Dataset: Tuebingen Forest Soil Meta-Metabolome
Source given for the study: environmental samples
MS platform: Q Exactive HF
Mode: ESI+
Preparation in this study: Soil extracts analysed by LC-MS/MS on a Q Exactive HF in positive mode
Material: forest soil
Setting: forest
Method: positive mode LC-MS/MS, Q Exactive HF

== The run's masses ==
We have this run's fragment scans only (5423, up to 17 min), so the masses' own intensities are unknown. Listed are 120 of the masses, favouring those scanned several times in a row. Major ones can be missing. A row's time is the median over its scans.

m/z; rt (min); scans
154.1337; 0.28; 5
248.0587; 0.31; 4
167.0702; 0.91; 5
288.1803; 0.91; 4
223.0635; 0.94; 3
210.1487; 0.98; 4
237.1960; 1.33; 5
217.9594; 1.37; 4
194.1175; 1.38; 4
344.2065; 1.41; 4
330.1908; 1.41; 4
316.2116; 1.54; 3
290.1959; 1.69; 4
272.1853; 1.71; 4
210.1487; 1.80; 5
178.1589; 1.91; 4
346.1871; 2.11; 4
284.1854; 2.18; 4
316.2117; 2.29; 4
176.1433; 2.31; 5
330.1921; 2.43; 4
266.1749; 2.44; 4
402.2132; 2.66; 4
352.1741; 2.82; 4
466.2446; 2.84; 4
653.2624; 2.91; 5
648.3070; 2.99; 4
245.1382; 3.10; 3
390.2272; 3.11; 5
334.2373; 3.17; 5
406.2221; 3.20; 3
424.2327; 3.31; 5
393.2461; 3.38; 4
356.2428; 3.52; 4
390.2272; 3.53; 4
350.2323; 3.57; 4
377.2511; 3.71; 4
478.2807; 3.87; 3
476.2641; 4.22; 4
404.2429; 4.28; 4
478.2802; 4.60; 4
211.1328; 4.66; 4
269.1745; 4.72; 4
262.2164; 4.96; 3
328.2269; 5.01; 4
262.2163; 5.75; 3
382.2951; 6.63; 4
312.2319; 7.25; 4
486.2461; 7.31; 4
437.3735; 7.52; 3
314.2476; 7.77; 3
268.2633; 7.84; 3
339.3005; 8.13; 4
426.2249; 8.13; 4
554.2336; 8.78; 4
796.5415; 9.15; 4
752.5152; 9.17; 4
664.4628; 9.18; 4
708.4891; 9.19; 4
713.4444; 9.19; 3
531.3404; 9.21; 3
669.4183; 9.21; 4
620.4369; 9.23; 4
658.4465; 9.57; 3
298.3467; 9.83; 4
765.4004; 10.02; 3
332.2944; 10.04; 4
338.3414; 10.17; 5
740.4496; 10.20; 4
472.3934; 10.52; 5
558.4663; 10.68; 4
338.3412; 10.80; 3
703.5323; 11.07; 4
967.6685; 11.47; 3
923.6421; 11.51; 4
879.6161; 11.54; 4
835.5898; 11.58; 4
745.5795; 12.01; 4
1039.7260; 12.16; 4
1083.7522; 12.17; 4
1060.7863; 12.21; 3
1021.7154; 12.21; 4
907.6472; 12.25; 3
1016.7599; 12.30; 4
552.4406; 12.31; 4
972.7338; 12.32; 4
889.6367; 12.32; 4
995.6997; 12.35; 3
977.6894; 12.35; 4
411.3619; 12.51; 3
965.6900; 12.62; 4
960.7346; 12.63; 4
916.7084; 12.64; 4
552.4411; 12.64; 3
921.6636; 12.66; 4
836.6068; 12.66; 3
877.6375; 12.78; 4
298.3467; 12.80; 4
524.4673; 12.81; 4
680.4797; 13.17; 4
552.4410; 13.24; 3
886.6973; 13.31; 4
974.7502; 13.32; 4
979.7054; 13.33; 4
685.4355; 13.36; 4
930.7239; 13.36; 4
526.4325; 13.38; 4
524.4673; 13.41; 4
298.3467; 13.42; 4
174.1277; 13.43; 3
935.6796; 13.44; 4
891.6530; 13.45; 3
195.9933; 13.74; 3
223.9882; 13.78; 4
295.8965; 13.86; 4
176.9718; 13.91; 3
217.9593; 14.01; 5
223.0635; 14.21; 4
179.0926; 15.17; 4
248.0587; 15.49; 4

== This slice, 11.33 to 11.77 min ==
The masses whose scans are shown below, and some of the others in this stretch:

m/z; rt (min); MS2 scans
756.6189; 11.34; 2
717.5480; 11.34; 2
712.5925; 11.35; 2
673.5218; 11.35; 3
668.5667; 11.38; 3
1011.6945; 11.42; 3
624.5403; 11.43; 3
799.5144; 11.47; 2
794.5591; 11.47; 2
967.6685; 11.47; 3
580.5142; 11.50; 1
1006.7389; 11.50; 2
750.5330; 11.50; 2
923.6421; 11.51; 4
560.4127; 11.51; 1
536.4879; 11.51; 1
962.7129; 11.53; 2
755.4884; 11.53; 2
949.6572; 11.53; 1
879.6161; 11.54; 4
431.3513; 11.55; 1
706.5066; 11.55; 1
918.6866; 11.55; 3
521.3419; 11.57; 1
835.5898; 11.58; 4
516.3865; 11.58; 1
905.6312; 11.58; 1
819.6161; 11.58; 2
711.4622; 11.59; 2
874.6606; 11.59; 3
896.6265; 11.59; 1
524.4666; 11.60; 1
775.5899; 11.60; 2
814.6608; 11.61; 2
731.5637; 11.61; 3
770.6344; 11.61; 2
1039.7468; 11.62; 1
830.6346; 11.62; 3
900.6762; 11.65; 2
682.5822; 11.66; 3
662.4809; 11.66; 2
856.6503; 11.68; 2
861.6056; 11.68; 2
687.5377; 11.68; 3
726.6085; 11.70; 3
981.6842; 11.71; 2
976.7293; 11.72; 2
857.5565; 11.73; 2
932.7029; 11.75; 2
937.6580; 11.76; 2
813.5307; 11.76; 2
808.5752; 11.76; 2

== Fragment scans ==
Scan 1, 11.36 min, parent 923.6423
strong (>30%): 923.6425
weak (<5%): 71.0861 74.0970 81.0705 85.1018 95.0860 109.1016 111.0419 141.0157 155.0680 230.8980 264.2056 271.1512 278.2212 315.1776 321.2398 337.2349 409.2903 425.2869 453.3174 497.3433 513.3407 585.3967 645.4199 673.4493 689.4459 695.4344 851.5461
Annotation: Small ions: 109.1016 C8H13+, 95.0860 C7H11+, 85.1018 C6H13+.

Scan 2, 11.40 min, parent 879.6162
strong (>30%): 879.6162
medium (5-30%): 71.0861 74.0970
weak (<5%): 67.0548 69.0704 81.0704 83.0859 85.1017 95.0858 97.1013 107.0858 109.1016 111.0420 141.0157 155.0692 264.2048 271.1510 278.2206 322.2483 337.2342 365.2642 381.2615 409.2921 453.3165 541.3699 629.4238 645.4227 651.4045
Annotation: Tentative composition C48H88NaO12+.
Peak assignments: 67.0548: C5H7+; 69.0704: C5H9+; 71.0861: C5H11+; 81.0704: C6H9+; 83.0859: C6H11+; 85.1017: C6H13+; 95.0858: C7H11+; 97.1013: C7H13+; 107.0858: C8H11+; 109.1016: C8H13+; 111.0420: C4H8NaO2+; 141.0157: C4H6NaO4+; 271.1510: C12H24NaO5+; 381.2615: C20H38NaO5+; 409.2921: C22H42NaO5+; 453.3165: C33H41O+; 629.4238: C32H62NaO10+; 645.4227: C34H61O11+; 879.6162: C48H88NaO12+ (precursor)

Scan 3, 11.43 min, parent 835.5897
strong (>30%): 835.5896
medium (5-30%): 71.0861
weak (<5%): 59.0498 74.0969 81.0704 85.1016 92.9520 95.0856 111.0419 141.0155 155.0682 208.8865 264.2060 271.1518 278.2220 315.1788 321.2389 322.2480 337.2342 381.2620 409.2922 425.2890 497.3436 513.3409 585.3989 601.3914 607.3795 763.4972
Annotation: Small ions: 95.0856 C7H11+, 85.1016 C6H13+, 81.0704 C6H9+, 74.0969 C4H12N+, 71.0861 C5H11+.

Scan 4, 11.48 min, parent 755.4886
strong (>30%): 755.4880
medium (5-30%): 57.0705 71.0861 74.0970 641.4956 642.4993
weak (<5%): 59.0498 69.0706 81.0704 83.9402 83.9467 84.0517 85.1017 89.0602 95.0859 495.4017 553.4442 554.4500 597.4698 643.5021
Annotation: Small ions: 95.0859 C7H11+, 89.0602 C4H9O2+, 85.1017 C6H13+, 81.0704 C6H9+, 74.0970 C4H12N+.

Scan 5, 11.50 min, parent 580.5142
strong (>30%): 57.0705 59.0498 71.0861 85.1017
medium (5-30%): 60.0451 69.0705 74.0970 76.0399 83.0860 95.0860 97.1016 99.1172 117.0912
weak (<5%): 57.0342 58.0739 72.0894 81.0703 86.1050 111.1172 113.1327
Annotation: C32H70NO7+; most likely C32H66O7 as [M+NH4]+. No structure assigned.
Peak assignments: 57.0342: C3H5O+; 57.0705: C4H9+; 59.0498: C3H7O+; 69.0705: C5H9+; 71.0861: C5H11+; 81.0703: C6H9+; 83.0860: C6H11+; 85.1017: C6H13+; 95.0860: C7H11+; 97.1016: C7H13+; 99.1172: C7H15+; 111.1172: C8H15+; 113.1327: C8H17+; 117.0912: C6H13O2+
Chance of each structure for C32H66O7 [M+NH4]+: CCCCCCCCCCCCCCOCC(C)OCC(C)OCC(C)OCC(C)OCC(C)OCC(C)O (in silico): 20%; not listed: 80%

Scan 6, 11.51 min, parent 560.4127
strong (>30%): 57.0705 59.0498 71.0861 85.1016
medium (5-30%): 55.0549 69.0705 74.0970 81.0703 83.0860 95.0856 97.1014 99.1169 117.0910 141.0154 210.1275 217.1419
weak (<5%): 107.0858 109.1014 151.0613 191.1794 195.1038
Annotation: Small ions: 117.0910 C6H13O2+, 99.1169 C7H15+, 97.1014 C7H13+, 95.0856 C7H11+, 85.1016 C6H13+, 83.0860 C6H11+, 81.0703 C6H9+, 74.0970 C4H12N+, 71.0861 C5H11+.

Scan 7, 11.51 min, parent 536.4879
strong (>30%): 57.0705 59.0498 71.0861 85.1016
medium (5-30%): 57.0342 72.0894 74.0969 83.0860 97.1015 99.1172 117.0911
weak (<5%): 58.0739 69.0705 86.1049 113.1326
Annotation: Composition C30H66NO6+; not identified further.
Peak assignments: 57.0342: C3H5O+; 57.0705: C4H9+; 59.0498: C3H7O+; 69.0705: C5H9+; 71.0861: C5H11+; 83.0860: C6H11+; 85.1016: C6H13+; 97.1015: C7H13+; 99.1172: C7H15+; 113.1326: C8H17+; 117.0911: C6H13O2+

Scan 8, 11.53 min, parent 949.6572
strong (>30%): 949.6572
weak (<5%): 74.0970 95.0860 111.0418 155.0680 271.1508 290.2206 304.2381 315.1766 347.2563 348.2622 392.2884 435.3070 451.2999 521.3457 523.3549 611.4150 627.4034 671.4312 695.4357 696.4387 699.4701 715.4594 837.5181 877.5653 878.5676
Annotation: Small ions: 95.0860 C7H11+, 74.0970 C4H12N+.

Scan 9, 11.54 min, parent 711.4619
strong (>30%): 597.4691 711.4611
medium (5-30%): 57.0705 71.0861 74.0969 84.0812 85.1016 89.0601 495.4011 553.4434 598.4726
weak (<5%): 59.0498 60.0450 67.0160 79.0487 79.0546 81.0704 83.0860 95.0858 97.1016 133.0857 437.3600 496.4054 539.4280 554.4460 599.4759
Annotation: Small ions: 89.0601 C4H9O2+, 85.1016 C6H13+, 84.0812 C5H10N+, 74.0969 C4H12N+, 71.0861 C5H11+.

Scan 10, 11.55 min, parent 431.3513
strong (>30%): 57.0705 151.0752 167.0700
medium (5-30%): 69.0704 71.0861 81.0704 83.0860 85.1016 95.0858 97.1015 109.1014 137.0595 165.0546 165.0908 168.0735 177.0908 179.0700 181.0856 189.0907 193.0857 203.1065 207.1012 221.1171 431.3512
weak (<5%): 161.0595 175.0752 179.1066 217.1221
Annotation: Composition C28H47O3+; not identified further.
Peak assignments: 57.0705: C4H9+; 69.0704: C5H9+; 71.0861: C5H11+; 81.0704: C6H9+; 83.0860: C6H11+; 85.1016: C6H13+; 95.0858: C7H11+; 97.1015: C7H13+; 109.1014: C8H13+; 137.0595: C8H9O2+; 151.0752: C9H11O2+; 161.0595: C10H9O2+; 165.0546: C9H9O3+; 165.0908: C10H13O2+; 167.0700: C9H11O3+; 175.0752: C11H11O2+; 177.0908: C11H13O2+; 179.0700: C10H11O3+; 179.1066: C11H15O2+; 181.0856: C10H13O3+; 189.0907: C12H13O2+; 193.0857: C11H13O3+; 203.1065: C13H15O2+; 207.1012: C12H15O3+; 217.1221: C14H17O2+; 221.1171: C13H17O3+; 431.3512: C28H47O3+ (precursor)

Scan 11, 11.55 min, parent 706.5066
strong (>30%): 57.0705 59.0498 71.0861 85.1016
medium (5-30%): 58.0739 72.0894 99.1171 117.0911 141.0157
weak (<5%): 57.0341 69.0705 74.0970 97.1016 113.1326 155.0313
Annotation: Small ions: 117.0911 C6H13O2+, 99.1171 C7H15+, 85.1016 C6H13+, 71.0861 C5H11+.

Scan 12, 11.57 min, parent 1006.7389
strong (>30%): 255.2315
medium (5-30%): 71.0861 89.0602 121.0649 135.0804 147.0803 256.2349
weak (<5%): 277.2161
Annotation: Small ions: 147.0803 C10H11O+, 135.0804 C9H11O+, 121.0649 C8H9O+, 89.0602 C4H9O2+.

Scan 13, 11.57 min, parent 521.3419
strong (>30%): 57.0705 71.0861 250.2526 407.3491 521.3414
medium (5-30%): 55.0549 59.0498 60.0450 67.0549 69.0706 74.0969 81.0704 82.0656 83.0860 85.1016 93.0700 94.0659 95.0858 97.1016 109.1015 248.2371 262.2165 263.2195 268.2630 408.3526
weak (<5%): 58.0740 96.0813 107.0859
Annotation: Small ions: 109.1015 C8H13+, 97.1016 C7H13+, 95.0858 C7H11+, 93.0700 C7H9+, 85.1016 C6H13+, 83.0860 C6H11+, 82.0656 C5H8N+, 81.0704 C6H9+, 74.0969 C4H12N+.

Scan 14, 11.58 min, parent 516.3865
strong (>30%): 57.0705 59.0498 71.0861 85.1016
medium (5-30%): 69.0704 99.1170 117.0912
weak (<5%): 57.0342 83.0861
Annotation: Small ions: 117.0912 C6H13O2+, 99.1170 C7H15+, 85.1016 C6H13+, 71.0861 C5H11+, 69.0704 C5H9+.

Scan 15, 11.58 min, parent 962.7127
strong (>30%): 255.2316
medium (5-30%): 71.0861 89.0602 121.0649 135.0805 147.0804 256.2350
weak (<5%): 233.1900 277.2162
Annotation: Small ions: 135.0805 C9H11O+, 121.0649 C8H9O+, 89.0602 C4H9O2+.

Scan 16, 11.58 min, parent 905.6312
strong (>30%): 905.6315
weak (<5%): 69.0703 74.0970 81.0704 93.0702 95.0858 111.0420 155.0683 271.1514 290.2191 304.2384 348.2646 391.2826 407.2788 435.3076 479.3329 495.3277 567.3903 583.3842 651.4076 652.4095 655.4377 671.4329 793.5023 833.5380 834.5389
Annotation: Small ions: 95.0858 C7H11+, 93.0702 C7H9+, 81.0704 C6H9+, 69.0703 C5H9+.

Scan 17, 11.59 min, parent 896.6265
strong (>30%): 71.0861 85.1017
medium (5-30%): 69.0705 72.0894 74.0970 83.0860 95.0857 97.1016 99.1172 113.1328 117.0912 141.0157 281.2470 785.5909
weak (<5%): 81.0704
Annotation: Small ions: 117.0912 C6H13O2+, 113.1328 C8H17+, 99.1172 C7H15+, 97.1016 C7H13+, 95.0857 C7H11+, 85.1017 C6H13+, 83.0860 C6H11+, 74.0970 C4H12N+.

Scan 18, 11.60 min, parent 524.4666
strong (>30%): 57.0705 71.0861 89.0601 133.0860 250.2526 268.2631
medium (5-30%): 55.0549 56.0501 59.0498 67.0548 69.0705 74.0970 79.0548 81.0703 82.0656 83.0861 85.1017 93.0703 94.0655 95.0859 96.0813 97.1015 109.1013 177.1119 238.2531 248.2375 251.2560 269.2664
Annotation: Probably Cer 32:2;O3, C32H61NO4, as [M+H]+.
Peak assignments: 55.0549: C4H7+; 56.0501: C3H6N+; 57.0705: C4H9+; 59.0498: C3H7O+; 67.0548: C5H7+; 69.0705: C5H9+; 71.0861: C5H11+; 74.0970: C4H12N+; 79.0548: C6H7+; 81.0703: C6H9+; 82.0656: C5H8N+; 83.0861: C6H11+; 85.1017: C6H13+; 93.0703: C7H9+; 94.0655: C6H8N+; 95.0859: C7H11+; 96.0813: C6H10N+; 97.1015: C7H13+; 109.1013: C8H13+; 238.2531: C16H32N+; 248.2375: C17H30N+; 250.2526: C17H32N+; 268.2631: C17H34NO+

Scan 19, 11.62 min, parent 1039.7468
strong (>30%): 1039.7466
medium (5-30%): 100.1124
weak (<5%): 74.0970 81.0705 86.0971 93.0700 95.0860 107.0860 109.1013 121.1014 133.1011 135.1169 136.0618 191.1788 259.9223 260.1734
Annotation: Small ions: 109.1013 C8H13+, 107.0860 C8H11+, 100.1124 C6H14N+, 95.0860 C7H11+, 93.0700 C7H9+, 74.0970 C4H12N+.

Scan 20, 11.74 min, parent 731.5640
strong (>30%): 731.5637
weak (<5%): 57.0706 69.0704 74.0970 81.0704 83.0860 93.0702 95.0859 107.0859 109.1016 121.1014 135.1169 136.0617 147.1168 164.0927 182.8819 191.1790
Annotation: Small ions: 109.1016 C8H13+, 107.0859 C8H11+, 95.0859 C7H11+, 93.0702 C7H9+, 83.0860 C6H11+, 81.0704 C6H9+, 74.0970 C4H12N+, 69.0704 C5H9+.

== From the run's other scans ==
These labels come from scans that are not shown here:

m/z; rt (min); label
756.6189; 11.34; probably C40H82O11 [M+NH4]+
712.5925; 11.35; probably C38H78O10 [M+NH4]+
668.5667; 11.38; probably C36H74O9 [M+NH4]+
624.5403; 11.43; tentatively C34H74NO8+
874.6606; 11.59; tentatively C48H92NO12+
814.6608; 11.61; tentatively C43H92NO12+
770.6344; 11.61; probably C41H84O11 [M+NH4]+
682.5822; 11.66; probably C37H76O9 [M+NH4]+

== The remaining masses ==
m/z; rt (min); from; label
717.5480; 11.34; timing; probably [M+Na]+ of the molecule that gives 712.5925 (C38H78O10)
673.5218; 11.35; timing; probably [M+Na]+ of the molecule that gives 668.5667 (C36H74O9)
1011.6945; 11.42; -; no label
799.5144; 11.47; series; probably a PEG-type polymer or detergent, one of a series with steps of C2H4O
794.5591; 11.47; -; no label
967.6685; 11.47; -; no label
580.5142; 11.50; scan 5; probably C32H66O7 [M+NH4]+
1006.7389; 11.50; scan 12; no label
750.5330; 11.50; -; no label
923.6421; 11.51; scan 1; no label
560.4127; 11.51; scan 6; no label
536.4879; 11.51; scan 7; C30H66NO6+
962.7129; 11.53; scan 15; no label
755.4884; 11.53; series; probably a PEG-type polymer or detergent, one of a series with steps of C2H4O
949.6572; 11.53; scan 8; no label
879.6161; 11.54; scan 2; tentatively C48H88NaO12+
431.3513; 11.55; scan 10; C28H47O3+
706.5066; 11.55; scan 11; no label
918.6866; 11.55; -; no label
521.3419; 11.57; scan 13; no label
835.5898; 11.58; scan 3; no label
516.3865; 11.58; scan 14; no label
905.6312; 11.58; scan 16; no label
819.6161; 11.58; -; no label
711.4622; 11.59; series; probably a PEG-type polymer or detergent, one of a series with steps of C2H4O
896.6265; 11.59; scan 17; no label
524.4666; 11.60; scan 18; likely Cer 32:2;O3, C32H61NO4 [M+H]+
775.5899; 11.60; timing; probably [M+Na]+ of the molecule that gives 770.6344 (C41H84O11)
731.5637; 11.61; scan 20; no label
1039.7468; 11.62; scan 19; no label
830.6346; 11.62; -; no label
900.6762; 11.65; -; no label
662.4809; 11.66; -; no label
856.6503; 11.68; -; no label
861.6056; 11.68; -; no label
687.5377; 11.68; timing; probably [M+Na]+ of the molecule that gives 682.5822 (C37H76O9)
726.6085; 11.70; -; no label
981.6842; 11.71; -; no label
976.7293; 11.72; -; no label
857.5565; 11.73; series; probably a PEG-type polymer or detergent, one of a series with steps of C2H4O
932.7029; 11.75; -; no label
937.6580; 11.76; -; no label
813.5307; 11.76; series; probably a PEG-type polymer or detergent, one of a series with steps of C2H4O
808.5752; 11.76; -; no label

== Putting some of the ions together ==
- At 11.35 min, 2 masses probably come from one molecule, C38H78O10: 712.5925 [M+NH4]+ and 717.5480 [M+Na]+.
- At 11.38 min, 2 masses probably come from one molecule, C36H74O9: 668.5667 [M+NH4]+ and 673.5218 [M+Na]+.
- At 11.61 min, 2 masses probably come from one molecule, C41H84O11: 770.6344 [M+NH4]+ and 775.5899 [M+Na]+.
- At 11.66 min, 2 masses probably come from one molecule, C37H76O9: 682.5822 [M+NH4]+ and 687.5377 [M+Na]+.